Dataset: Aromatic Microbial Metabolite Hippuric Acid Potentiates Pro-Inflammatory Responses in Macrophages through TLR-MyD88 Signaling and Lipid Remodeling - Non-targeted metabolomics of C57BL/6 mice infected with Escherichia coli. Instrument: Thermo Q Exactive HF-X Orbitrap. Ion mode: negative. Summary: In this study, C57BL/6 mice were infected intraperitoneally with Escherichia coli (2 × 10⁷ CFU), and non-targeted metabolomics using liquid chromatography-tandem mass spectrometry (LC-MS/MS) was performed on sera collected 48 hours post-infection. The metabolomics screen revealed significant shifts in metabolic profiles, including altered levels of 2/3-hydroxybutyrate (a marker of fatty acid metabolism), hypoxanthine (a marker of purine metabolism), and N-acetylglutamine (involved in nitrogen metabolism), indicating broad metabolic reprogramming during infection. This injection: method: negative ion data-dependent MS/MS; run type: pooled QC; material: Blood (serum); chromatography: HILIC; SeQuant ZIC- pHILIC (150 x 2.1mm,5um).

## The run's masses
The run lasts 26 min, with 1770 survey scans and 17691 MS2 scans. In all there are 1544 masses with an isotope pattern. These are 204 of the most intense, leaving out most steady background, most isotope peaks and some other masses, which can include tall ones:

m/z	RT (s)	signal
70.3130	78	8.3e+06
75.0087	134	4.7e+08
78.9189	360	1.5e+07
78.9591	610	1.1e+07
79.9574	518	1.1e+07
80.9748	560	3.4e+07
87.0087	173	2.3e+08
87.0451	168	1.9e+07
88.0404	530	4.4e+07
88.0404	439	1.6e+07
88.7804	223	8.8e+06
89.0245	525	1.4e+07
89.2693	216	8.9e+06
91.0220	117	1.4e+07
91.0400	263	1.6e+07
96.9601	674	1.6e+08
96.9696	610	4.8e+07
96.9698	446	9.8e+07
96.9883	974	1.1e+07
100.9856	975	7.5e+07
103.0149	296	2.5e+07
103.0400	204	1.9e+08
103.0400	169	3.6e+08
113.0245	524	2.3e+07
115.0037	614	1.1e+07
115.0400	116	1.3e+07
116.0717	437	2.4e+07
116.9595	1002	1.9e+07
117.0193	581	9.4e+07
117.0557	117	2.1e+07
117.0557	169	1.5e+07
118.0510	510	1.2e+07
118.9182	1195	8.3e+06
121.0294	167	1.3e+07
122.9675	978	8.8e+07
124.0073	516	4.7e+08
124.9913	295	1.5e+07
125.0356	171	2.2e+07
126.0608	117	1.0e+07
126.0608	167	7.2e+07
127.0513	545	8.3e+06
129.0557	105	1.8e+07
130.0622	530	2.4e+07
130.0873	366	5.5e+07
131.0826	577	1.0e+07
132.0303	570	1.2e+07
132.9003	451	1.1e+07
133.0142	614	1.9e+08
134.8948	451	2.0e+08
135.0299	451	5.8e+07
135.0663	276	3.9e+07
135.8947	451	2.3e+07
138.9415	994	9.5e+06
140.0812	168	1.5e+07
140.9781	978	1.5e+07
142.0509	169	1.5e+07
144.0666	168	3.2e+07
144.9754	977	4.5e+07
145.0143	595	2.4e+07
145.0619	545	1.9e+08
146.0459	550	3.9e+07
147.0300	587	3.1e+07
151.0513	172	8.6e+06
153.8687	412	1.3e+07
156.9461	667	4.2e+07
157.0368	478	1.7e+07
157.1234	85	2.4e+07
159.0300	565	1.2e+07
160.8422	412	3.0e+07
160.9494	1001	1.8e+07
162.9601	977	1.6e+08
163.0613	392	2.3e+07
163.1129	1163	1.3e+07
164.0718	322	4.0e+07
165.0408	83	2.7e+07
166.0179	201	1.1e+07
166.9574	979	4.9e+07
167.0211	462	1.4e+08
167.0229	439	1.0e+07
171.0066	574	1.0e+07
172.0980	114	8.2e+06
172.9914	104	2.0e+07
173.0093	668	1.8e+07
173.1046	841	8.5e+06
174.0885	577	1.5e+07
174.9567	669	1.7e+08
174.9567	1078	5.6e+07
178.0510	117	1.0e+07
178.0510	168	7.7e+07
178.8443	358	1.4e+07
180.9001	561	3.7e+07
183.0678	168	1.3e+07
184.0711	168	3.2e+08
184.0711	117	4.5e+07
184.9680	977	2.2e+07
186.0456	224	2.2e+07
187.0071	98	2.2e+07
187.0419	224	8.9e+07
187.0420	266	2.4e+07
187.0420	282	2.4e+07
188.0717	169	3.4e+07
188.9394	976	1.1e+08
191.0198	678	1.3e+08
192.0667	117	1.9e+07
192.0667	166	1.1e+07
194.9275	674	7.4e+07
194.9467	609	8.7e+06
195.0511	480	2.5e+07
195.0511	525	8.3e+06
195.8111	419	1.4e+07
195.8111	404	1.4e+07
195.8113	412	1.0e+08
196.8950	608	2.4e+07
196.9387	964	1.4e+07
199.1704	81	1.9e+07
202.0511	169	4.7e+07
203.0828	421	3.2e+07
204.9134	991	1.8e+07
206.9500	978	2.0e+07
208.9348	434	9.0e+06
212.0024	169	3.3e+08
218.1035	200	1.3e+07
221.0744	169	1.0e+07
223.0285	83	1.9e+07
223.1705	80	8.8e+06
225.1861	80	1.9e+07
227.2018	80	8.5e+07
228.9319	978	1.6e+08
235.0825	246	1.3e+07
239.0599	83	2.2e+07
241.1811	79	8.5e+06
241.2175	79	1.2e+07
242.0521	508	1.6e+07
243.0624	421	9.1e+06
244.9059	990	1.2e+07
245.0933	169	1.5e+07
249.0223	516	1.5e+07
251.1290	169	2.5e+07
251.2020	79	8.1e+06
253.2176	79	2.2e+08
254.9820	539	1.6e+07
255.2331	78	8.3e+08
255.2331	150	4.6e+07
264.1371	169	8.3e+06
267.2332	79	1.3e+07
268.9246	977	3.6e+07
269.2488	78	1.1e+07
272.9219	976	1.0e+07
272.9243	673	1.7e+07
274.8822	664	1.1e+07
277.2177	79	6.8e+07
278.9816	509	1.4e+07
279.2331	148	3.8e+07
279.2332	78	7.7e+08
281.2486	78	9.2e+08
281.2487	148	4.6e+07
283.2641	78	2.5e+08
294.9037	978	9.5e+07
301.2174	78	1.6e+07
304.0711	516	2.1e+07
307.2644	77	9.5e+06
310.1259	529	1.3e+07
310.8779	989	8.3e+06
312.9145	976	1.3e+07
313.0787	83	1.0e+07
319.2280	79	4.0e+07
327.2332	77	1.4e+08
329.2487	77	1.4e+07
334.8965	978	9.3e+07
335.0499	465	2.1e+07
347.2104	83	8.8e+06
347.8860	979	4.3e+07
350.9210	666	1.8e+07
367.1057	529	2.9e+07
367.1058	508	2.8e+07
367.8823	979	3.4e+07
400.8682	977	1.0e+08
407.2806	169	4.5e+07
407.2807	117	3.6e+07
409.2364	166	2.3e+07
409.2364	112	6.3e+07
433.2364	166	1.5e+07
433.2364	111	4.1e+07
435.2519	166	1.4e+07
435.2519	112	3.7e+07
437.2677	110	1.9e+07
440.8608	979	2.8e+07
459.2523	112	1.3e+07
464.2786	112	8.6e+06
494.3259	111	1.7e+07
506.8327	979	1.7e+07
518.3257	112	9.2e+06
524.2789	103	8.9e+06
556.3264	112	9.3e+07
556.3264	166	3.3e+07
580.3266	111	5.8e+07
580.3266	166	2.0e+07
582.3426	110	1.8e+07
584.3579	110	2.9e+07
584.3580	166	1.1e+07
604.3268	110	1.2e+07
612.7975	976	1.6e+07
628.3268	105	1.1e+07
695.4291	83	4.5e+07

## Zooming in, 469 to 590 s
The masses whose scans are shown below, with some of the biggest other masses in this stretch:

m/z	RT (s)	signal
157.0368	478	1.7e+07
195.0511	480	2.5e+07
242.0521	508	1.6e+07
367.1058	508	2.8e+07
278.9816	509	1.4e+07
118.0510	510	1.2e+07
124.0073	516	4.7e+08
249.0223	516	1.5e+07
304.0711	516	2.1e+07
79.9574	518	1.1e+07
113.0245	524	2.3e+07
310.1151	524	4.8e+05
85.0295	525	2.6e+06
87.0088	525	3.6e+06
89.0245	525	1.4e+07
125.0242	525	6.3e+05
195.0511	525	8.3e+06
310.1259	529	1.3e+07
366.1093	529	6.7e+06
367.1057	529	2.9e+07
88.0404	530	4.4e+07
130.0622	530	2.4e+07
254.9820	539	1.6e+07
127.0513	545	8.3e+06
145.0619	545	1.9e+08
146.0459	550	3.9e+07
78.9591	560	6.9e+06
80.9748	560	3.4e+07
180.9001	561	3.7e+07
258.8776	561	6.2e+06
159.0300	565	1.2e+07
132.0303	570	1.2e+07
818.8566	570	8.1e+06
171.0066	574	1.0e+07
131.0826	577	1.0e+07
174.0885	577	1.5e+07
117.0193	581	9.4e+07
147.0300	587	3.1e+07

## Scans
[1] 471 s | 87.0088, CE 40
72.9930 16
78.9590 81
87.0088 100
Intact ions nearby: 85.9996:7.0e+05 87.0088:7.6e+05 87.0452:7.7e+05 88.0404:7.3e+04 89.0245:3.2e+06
C3H3O3-; most likely C3H4O3 as [M-H]-. No structure assigned. The spectrum may be mixed.

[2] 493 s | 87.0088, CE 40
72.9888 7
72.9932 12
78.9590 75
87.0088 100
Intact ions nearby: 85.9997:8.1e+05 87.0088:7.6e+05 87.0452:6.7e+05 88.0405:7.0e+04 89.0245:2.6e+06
Tentative composition C3H3O3-. Possibly formed in the source.

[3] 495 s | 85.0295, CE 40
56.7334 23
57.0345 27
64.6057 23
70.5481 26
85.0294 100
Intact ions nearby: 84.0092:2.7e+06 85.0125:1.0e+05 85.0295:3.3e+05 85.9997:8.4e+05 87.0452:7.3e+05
Ion formula C4H5O2-; adduct and structure open. This scan alone may not settle the call.

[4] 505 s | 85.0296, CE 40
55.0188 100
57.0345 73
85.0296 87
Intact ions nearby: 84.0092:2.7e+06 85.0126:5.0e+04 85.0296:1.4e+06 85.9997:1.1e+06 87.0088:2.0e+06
C4H5O2-; most likely C4H6O2 as [M-H]-. No structure assigned. Confidence 0.99.
Structure candidates for C4H6O2 [M-H]-, most likely first: 0.18 Methacrylic acid, C=C(C)C(=O)O; 0.17 1,4-Butynediol, OCC#CCO; 0.12 Crotonic acid, CC=CC(=O)O; 0.07 buta-2,3-diene-1,2-diol, C=C=C(O)CO; 0.05 Cyclopropane carboxylic acid, O=C(O)C1CC1; 0.41 other
Peak formulas, by exact mass: 85.0296 = C4H5O2- precursor; 57.0345 = C3H5O- loss of CO; 55.0188 = C3H3O- loss of CH2O

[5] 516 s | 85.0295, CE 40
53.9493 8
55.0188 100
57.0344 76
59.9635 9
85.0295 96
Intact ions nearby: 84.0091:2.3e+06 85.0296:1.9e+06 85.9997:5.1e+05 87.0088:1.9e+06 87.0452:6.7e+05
C4H5O2-; most likely C4H6O2 as [M-H]-. No structure assigned. Confidence 0.98.
Structure candidates for C4H6O2 [M-H]-, most likely first: 0.24 Methacrylic acid, C=C(C)C(=O)O; 0.09 3-methyl-2H-oxet-4-ol, CC1=C(O)OC1; 0.06 Cyclopropane carboxylic acid, O=C(O)C1CC1; 0.61 other
Peak formulas, by exact mass: 85.0295 = C4H5O2- precursor; 57.0344 = C3H5O- loss of CO; 55.0188 = C3H3O- loss of CH2O

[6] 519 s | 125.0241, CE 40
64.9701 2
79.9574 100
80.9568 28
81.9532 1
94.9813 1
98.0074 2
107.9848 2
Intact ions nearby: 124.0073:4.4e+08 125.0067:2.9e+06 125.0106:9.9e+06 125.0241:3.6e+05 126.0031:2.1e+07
Reads as inorganic or metal-containing ion. Confidence 0.80. The spectrum may be mixed.

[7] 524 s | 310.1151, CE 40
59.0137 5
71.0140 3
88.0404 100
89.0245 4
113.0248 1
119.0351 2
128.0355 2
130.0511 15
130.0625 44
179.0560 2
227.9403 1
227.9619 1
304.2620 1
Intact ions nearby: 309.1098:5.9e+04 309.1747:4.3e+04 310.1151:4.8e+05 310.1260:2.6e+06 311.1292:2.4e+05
Formula: undetermined. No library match. The spectrum may be mixed.

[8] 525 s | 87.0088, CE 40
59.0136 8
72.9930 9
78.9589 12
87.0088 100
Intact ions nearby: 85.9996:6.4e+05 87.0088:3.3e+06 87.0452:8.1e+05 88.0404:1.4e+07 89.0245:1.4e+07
Ion formula C3H3O3-; adduct and structure open. Possibly formed in the source. Confidence 1.00.
Peak formulas, by exact mass: 87.0088 = C3H3O3- precursor; 72.9930 = C2HO3- loss of CH2; 59.0136 = C2H3O2- loss of CO

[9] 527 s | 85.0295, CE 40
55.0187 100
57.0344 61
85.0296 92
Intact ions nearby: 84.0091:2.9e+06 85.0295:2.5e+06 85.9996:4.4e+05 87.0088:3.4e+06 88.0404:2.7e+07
C4H5O2-; most likely C4H6O2 as [M-H]-. No structure assigned. Confidence 0.99.
Structure candidates for C4H6O2 [M-H]-, most likely first: 0.16 Methacrylic acid, C=C(C)C(=O)O; 0.14 Crotonic acid, CC=CC(=O)O; 0.70 other
Peak formulas, by exact mass: 85.0296 = C4H5O2- precursor; 57.0344 = C3H5O- loss of CO; 55.0187 = C3H3O- loss of CH2O

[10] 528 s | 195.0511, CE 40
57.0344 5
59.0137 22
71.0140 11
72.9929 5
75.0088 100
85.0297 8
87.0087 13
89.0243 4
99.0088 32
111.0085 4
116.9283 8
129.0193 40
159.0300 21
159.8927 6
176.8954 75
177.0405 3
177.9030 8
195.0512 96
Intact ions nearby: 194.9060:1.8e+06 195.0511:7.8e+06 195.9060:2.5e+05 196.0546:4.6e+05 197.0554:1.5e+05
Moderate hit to Gluconic acid, OCC(O)C(O)C(O)C(O)C(=O)O; C6H12O7 as [M-H]-. The formula is firmer than the structure. (Organic oxygen compounds / Organooxygen compounds).
Peak formulas, by exact mass: 195.0512 = C6H11O7- precursor; 177.0405 = C6H9O6- loss of H2O; 159.0300 = C6H7O5- loss of 2 H2O; 129.0193 = C5H5O4-; 111.0085 = C5H3O3-; 99.0088 = C4H3O3-; 89.0243 = C3H5O3-; 87.0087 = C3H3O3-; 85.0297 = C4H5O2-; 75.0088 = C2H3O3-; 72.9929 = C2HO3-; 71.0140 = C3H3O2-; 59.0137 = C2H3O2-; 57.0344 = C3H5O-

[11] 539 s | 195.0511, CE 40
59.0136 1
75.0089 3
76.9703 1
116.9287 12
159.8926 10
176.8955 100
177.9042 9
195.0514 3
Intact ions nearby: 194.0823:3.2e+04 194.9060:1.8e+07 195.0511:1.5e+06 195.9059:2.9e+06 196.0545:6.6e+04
Tentative composition C6H11O7-. Some main peaks are unassigned, so the spectrum may be mixed. The spectrum may be mixed.

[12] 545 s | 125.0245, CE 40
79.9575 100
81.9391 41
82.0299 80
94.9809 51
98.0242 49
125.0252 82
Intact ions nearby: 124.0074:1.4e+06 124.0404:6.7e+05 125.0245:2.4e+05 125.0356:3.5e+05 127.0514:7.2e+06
Tentative composition C6H5O3-. The spectrum may be mixed.

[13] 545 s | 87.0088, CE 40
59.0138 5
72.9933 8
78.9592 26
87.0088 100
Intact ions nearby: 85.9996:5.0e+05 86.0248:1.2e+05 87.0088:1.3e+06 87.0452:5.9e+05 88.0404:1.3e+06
C3H3O3-; most likely C3H4O3 as [M-H]-. No structure assigned.

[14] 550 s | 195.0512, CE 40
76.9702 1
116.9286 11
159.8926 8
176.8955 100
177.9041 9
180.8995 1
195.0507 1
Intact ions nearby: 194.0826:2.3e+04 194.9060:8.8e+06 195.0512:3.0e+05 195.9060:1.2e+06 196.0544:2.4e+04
Tentative composition C6H11O7-. Some main peaks are unassigned, so the spectrum may be mixed. The spectrum may be mixed.

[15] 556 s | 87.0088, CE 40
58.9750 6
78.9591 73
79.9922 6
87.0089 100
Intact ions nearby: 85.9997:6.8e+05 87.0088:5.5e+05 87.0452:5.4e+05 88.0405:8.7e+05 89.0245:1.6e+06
Tentative composition C3H3O3-. The spectrum may be mixed.

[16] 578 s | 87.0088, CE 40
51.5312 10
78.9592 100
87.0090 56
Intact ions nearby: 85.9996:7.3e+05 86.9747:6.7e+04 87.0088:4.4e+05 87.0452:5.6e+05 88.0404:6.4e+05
Ion formula C3H3O3-; adduct and structure open. Another ion of the same compound would help confirm this. The spectrum may be mixed.

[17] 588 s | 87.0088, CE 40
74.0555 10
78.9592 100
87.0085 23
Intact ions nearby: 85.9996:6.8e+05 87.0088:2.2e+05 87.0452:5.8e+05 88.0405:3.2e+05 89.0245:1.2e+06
Tentative composition C3H3O3-. Another ion of the same compound would help confirm this. The spectrum may be mixed.

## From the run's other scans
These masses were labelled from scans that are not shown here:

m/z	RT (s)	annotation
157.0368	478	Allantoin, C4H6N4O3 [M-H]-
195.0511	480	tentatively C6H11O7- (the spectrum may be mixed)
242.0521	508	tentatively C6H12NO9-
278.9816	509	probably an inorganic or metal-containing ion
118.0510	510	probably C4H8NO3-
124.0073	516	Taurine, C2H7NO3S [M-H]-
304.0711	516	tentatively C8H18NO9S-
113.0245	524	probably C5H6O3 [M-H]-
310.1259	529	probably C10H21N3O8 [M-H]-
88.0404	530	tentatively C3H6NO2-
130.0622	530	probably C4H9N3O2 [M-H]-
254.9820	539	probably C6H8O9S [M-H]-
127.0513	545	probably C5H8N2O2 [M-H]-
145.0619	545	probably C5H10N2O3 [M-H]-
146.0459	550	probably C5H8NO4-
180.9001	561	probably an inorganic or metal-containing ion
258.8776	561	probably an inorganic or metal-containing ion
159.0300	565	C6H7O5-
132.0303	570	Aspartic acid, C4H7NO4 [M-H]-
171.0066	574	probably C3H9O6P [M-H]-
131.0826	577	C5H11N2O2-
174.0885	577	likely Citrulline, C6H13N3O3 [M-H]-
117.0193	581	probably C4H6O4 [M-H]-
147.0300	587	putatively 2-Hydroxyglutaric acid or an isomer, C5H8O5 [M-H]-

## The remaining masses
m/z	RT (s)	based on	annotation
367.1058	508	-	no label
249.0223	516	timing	probably [2M-H]- of the molecule that gives 124.0073 (Taurine)
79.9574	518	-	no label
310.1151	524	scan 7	no label
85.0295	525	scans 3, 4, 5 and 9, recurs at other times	probably C4H6O2 [M-H]- (perhaps background, or a peak's tail)
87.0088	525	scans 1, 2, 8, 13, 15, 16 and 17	probably C3H4O3 [M-H]- (the spectrum may be mixed)
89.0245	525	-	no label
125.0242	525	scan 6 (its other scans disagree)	probably an inorganic or metal-containing ion
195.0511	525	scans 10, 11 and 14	tentatively Gluconic acid or an isomer, C6H12O7 [M-H]-
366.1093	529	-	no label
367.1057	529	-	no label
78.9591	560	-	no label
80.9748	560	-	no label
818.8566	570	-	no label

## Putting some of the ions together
- At 516 s, 2 masses probably come from one molecule, Taurine (C2H7NO3S): 124.0073 [M-H]- and 249.0223 [2M-H]-.